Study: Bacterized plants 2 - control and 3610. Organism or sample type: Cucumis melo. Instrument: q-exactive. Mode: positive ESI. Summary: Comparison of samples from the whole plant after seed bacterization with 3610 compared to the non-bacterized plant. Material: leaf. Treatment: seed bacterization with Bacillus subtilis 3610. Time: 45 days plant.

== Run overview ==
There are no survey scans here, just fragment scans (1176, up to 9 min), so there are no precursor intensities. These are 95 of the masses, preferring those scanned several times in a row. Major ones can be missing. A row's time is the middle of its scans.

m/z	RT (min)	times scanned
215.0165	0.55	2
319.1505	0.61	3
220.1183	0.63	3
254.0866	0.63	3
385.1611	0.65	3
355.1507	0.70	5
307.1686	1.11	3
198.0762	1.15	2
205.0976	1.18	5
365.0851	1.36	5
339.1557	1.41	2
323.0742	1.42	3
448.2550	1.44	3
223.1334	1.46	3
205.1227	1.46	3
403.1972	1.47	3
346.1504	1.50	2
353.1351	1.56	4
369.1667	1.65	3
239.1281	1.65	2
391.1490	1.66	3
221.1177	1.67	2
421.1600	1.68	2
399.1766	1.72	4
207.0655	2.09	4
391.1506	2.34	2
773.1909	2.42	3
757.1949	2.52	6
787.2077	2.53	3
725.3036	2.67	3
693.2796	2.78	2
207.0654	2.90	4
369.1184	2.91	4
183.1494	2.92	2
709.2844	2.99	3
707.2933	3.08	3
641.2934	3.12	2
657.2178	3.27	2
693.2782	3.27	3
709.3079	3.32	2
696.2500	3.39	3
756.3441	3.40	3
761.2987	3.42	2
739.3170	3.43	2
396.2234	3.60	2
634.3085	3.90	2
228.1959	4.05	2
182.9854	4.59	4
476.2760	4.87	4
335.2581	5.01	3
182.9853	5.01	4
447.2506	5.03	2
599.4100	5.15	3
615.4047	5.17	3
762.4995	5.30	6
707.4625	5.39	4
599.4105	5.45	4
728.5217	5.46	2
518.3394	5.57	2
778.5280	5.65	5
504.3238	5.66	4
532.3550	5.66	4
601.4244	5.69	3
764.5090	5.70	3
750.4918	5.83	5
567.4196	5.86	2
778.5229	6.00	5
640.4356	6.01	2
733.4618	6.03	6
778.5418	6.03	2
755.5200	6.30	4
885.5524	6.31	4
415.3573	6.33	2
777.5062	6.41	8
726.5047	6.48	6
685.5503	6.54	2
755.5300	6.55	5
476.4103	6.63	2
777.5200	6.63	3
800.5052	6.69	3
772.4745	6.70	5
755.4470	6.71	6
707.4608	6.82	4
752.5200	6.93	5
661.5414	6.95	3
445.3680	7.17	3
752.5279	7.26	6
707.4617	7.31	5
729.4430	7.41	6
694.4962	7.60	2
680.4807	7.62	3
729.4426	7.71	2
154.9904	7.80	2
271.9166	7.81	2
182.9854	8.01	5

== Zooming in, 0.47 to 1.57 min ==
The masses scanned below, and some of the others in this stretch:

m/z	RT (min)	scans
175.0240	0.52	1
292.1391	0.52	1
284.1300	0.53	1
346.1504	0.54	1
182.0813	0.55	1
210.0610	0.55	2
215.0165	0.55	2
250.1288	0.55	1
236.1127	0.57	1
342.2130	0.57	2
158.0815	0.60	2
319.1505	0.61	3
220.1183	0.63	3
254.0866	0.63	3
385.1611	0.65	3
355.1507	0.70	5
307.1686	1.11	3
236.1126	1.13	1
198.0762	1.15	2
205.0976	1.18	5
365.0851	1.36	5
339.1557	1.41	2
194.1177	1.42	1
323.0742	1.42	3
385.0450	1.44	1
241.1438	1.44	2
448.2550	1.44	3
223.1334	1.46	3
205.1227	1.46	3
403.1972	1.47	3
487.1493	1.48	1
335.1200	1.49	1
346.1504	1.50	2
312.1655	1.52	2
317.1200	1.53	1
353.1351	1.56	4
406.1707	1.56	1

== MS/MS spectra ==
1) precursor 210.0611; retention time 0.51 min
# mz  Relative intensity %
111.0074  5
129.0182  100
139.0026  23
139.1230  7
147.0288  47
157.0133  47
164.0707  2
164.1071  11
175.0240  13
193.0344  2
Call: [M+NH4]+, C6H8O7, O=C(O)CC(O)(CC(=O)O)C(=O)O, Citric acid [level 2]. (Organic acids and derivatives > Carboxylic acids and derivatives).
Peak formulas, by exact mass:
111.0074: C5H3O3+
129.0182: C5H5O4+
147.0288: C5H7O5+ (loss of CH5NO2)
157.0133: C6H5O5+ (loss of 2 H2O + NH3)
175.0240: C6H7O6+ (loss of H2O + NH3)
193.0344: C6H9O7+ (loss of NH3)

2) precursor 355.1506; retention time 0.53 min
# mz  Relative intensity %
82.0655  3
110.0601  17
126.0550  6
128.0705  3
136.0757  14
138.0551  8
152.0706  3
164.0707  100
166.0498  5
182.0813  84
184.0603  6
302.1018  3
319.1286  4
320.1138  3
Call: Candidate ion formulas, none certain: C16H23N2O7+ 0.81. If right, neutral C16H22N2O7, [M+H]+. If C16H23N2O7+: fragment formulas: 319.1286 C16H19N2O5+, 184.0603 C8H10NO4+, 182.0813 C9H12NO3+, 166.0498 C8H8NO3+, 164.0707 C9H10NO2+, 138.0551 C7H8NO2+, 136.0757 C8H10NO+, 126.0550 C6H8NO2+, 110.0601 C6H8NO+.

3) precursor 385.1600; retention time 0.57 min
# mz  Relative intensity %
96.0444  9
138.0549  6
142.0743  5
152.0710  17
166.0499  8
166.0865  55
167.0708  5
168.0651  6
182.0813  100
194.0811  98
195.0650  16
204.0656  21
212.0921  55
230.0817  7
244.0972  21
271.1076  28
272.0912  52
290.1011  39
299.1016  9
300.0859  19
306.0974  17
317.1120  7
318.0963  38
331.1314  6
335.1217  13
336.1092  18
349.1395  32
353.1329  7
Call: Mass differences fit 2 H2O to 349.1395, C8H13NO5 to 182.0813. Low-mass fragments fit 152.0710 C8H10NO2+, 138.0549 C7H8NO2+, 96.0444 C5H6NO+. Candidate ion formulas, none certain: C17H25N2O8+ 0.13.

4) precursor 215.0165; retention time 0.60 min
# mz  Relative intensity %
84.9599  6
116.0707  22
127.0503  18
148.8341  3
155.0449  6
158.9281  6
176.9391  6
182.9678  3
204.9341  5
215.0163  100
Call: Comes out with scan 1, and the two masses fit one molecule, C6H8O7, as [M+NH4]+ there and [M+Na]+ here. Going by this scan only: Likely inorganic or metal-containing ion. A better scan would help confirm this. (p = 0.78)

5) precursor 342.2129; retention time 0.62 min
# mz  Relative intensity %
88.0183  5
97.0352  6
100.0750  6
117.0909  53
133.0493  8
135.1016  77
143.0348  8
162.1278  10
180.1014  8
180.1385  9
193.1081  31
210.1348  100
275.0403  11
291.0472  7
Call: Low-mass fragments fit 135.1016 C6H15O3+, 117.0909 C6H13O2+.

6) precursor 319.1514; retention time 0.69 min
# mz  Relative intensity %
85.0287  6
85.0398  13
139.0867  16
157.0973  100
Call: Best ion formula, uncertain: C13H23N2O7+. (p = 0.64).
Peak formulas, by exact mass:
85.0287: C4H5O2+
85.0398: C3H5N2O+
139.0867: C7H11N2O+ (loss of C6H12O6)
157.0973: C7H13N2O2+ (loss of C6H10O5)

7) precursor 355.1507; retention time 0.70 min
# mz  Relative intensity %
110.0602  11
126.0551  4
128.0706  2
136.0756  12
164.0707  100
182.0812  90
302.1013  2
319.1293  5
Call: Candidate ion formulas, none certain: C16H23N2O7+ 0.87. If right, neutral C16H22N2O7, [M+H]+. If C16H23N2O7+: peaks explained: 319.1293 C16H19N2O5+, 182.0812 C9H12NO3+, 164.0707 C9H10NO2+, 136.0756 C8H10NO+, 126.0551 C6H8NO2+, 110.0602 C6H8NO+.

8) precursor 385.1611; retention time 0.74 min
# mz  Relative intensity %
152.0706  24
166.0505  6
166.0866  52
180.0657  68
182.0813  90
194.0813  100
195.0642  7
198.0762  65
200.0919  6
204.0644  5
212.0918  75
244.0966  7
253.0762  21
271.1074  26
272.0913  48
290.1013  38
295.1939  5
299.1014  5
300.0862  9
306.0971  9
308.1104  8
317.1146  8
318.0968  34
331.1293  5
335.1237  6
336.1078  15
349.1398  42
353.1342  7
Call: Mass differences fit 2 H2O to 349.1398, C8H13NO5 to 182.0813. Candidate ion formulas, none certain: C17H25N2O8+ 0.69. If C17H25N2O8+: fragments: 353.1342 C16H21N2O7+, 349.1398 C17H21N2O6+, 336.1078 C16H18NO7+, 335.1237 C16H19N2O6+, 331.1293 C17H19N2O5+, 318.0968 C16H16NO6+, 317.1146 C16H17N2O5+, 306.0971 C15H16NO6+, 300.0862 C16H14NO5+, 290.1013 C15H16NO5+, 272.0913 C15H14NO4+, 271.1074 C15H15N2O3+, 244.0966 C14H14NO3+, 212.0918 C10H14NO4+, 200.0919 C9H14NO4+, 198.0762 C9H12NO4+, 194.0813 C10H12NO3+, 182.0813 C9H12NO3+, 180.0657 C9H10NO3+, 166.0866 C9H12NO2+, 166.0505 C8H8NO3+, 152.0706 C8H10NO2+.

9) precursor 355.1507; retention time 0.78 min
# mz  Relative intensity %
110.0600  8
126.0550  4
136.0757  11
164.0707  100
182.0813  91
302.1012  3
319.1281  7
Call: Candidate ion formulas, none certain: C16H23N2O7+ 0.85. If right, neutral C16H22N2O7, [M+H]+. If C16H23N2O7+: fragment formulas: 319.1281 C16H19N2O5+, 182.0813 C9H12NO3+, 164.0707 C9H10NO2+, 136.0757 C8H10NO+, 126.0550 C6H8NO2+, 110.0600 C6H8NO+.

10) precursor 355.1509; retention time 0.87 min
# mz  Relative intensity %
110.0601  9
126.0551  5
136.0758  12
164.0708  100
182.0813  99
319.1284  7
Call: Candidate ion formulas, none certain: C16H23N2O7+ 0.72. If right, neutral C16H22N2O7, [M+H]+. If C16H23N2O7+: assigned product ions: 319.1284 C16H19N2O5+, 182.0813 C9H12NO3+, 164.0708 C9H10NO2+, 136.0758 C8H10NO+, 126.0551 C6H8NO2+, 110.0601 C6H8NO+.

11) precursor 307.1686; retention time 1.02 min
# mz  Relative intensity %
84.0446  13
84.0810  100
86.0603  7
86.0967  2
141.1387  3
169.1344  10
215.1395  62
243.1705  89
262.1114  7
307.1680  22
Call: Candidate ion formulas, none certain: C13H27N2O4S+ 0.78. If right, neutral C13H26N2O4S, [M+H]+. If C13H27N2O4S+: fragments: 262.1114 C11H20NO4S+, 243.1705 C12H23N2O3+, 215.1395 C10H19N2O3+, 169.1344 C9H17N2O+, 86.0603 C4H8NO+, 84.0810 C5H10N+, 84.0446 C4H6NO+.

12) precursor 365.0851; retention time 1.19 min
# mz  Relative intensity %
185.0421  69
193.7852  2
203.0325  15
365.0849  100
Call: Likely formula C15H18O9 ([M+Na]+, ion C15H18NaO9+). (p = 0.71).
Peak formulas, by exact mass:
185.0421: C6H10NaO5+ (loss of C9H8O4)
203.0325: C9H8NaO4+ (loss of C6H10O5)
365.0849: precursor
Chance of each structure for C15H18O9 [M+Na]+:
Caffeic acid 3-glucoside, O=C(O)C=Cc1ccc(O)c(OC2OC(CO)C(O)C(O)C2O)c1: 0.28
Glucocaffeic acid, O=C(O)C=Cc1ccc(OC2OC(CO)C(O)C(O)C2O)c(O)c1: 0.05
O=C(O)C(=Cc1ccc(O)cc1)OC1OC(CO)C(O)C(O)C1O: 0.04
not listed: 0.63

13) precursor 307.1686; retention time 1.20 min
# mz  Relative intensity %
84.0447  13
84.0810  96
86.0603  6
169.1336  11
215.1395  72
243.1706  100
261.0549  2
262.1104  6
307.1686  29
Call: Candidate ion formulas, none certain: C13H27N2O4S+ 0.78. If right, neutral C13H26N2O4S, [M+H]+. If C13H27N2O4S+: fragments: 262.1104 C11H20NO4S+, 243.1706 C12H23N2O3+, 215.1395 C10H19N2O3+, 169.1336 C9H17N2O+, 86.0603 C4H8NO+, 84.0810 C5H10N+, 84.0447 C4H6NO+.

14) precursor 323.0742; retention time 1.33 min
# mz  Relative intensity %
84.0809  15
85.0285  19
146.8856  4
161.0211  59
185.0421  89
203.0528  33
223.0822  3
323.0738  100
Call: Mass differences fit C6H10O5 to 161.0211. Low-mass fragments fit 85.0285 C4H5O2+, 84.0809 C5H10N+. Often a marker: 84.0809 (lysine or pipecolate immonium); isomers are possible.

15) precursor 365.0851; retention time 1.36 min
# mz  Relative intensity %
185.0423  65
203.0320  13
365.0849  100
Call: Best ion formula, uncertain: C15H18NaO9+. (p = 0.81).
Peak formulas, by exact mass:
185.0423: C6H10NaO5+ (loss of C9H8O4)
203.0320: C9H8NaO4+ (loss of C6H10O5)
365.0849: precursor

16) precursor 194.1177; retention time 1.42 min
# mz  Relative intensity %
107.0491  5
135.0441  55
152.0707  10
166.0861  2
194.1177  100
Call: Likely formula C11H15NO2 ([M+H]+, ion C11H16NO2+). (p = 0.98).
Peak formulas, by exact mass:
107.0491: C7H7O+ (loss of C4H9NO)
135.0441: C8H7O2+ (loss of C3H9N)
152.0707: C8H10NO2+ (loss of C3H6)
166.0861: C9H12NO2+ (loss of C2H4)
194.1177: precursor
Chance of each structure for C11H17NO3 [M+H-H2O]+:
isoproterenol, CC(C)NCC(O)c1ccc(O)c(O)c1: 0.14
not listed: 0.86

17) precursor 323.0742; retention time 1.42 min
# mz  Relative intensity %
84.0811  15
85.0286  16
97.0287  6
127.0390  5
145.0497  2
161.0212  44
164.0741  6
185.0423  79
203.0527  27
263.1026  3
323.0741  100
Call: Mass differences fit C6H10O5 to 161.0212. Low-mass fragments fit 127.0390 C6H7O3+, 97.0287 C5H5O2+, 85.0286 C4H5O2+, 84.0811 C5H10N+. Often a marker: 84.0811 (lysine or pipecolate immonium); isomers are possible.

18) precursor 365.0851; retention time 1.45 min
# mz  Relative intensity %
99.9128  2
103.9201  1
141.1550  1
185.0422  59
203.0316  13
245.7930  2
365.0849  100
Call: Best ion formula, uncertain: C15H18NaO9+. (p = 0.81).
Peak formulas, by exact mass:
185.0422: C6H10NaO5+ (loss of C9H8O4)
203.0316: C9H8NaO4+ (loss of C6H10O5)
365.0849: precursor
Chance of each structure for C15H18O9 [M+Na]+:
Caffeic acid 3-glucoside, O=C(O)C=Cc1ccc(O)c(OC2OC(CO)C(O)C(O)C2O)c1: 0.18
Glucocaffeic acid, O=C(O)C=Cc1ccc(OC2OC(CO)C(O)C(O)C2O)c(O)c1: 0.06
O=C(O)C(=Cc1ccc(O)cc1)OC1OC(CO)C(O)C(O)C1O: 0.03
not listed: 0.73

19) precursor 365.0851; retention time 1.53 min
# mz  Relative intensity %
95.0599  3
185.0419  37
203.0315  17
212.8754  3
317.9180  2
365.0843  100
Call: Likely formula C15H18O9 ([M+Na]+, ion C15H18NaO9+). (p = 0.71).
Peak formulas, by exact mass:
185.0419: C6H10NaO5+ (loss of C9H8O4)
203.0315: C9H8NaO4+ (loss of C6H10O5)
365.0843: precursor
Chance of each structure for C15H18O9 [M+Na]+:
Caffeic acid 3-glucoside, O=C(O)C=Cc1ccc(O)c(OC2OC(CO)C(O)C(O)C2O)c1: 0.28
Glucocaffeic acid, O=C(O)C=Cc1ccc(OC2OC(CO)C(O)C(O)C2O)c(O)c1: 0.06
O=C(O)C(=Cc1ccc(O)cc1)OC1OC(CO)C(O)C(O)C1O: 0.03
CC(=O)OC(=O)c1ccccc1OC1OC(CO)C(O)C(O)C1O: 0.03
not listed: 0.60

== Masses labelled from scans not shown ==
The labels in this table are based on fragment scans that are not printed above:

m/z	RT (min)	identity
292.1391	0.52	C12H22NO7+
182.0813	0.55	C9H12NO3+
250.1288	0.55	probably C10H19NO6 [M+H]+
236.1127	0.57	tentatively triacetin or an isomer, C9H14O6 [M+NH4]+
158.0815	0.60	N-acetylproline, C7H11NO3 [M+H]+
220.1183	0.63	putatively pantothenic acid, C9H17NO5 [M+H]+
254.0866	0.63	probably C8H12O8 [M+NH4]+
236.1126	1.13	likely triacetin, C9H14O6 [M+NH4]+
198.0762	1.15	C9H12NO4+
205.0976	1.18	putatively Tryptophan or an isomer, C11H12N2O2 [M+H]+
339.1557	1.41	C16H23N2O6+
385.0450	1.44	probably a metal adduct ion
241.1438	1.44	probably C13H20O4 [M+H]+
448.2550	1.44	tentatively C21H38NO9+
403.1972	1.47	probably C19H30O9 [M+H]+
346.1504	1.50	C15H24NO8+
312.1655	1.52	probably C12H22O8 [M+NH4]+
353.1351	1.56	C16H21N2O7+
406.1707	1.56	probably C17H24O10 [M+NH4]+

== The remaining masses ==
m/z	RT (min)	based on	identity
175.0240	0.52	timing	probably [M+H-H2O]+ of the molecule that gives 210.0610 (putatively Citric acid)
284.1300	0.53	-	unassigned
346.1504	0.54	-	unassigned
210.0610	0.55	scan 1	putatively Citric acid, C6H8O7 [M+NH4]+
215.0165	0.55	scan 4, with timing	probably [M+Na]+ of the molecule that gives 210.0610 (putatively Citric acid)
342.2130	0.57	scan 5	unassigned
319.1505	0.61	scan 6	tentatively C13H23N2O7+
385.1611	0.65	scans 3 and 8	unassigned
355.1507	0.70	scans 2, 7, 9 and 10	unassigned
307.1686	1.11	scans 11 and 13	unassigned
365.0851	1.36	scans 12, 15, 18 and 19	probably C15H18O9 [M+Na]+
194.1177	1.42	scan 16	probably C11H15NO2 [M+H]+
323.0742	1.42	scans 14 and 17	unassigned
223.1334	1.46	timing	probably [M+H-H2O]+ of the molecule that gives 241.1438 (C13H20O4)
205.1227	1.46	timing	probably [M+H-2H2O]+ of the molecule that gives 241.1438 (C13H20O4)
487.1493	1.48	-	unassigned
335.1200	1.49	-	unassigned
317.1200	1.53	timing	probably [M+Na]+ of the molecule that gives 312.1655 (C12H22O8)

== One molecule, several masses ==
- At 0.55 min, 3 masses probably come from one molecule, putatively Citric acid (C6H8O7): 210.0610 [M+NH4]+, 215.0165 [M+Na]+ and 175.0240 [M+H-H2O]+.
- At 1.44 min, 3 masses probably come from one molecule, C13H20O4: 241.1438 [M+H]+, 223.1334 [M+H-H2O]+ and 205.1227 [M+H-2H2O]+.
- At 1.52 min, 2 masses probably come from one molecule, C12H22O8: 312.1655 [M+NH4]+ and 317.1200 [M+Na]+.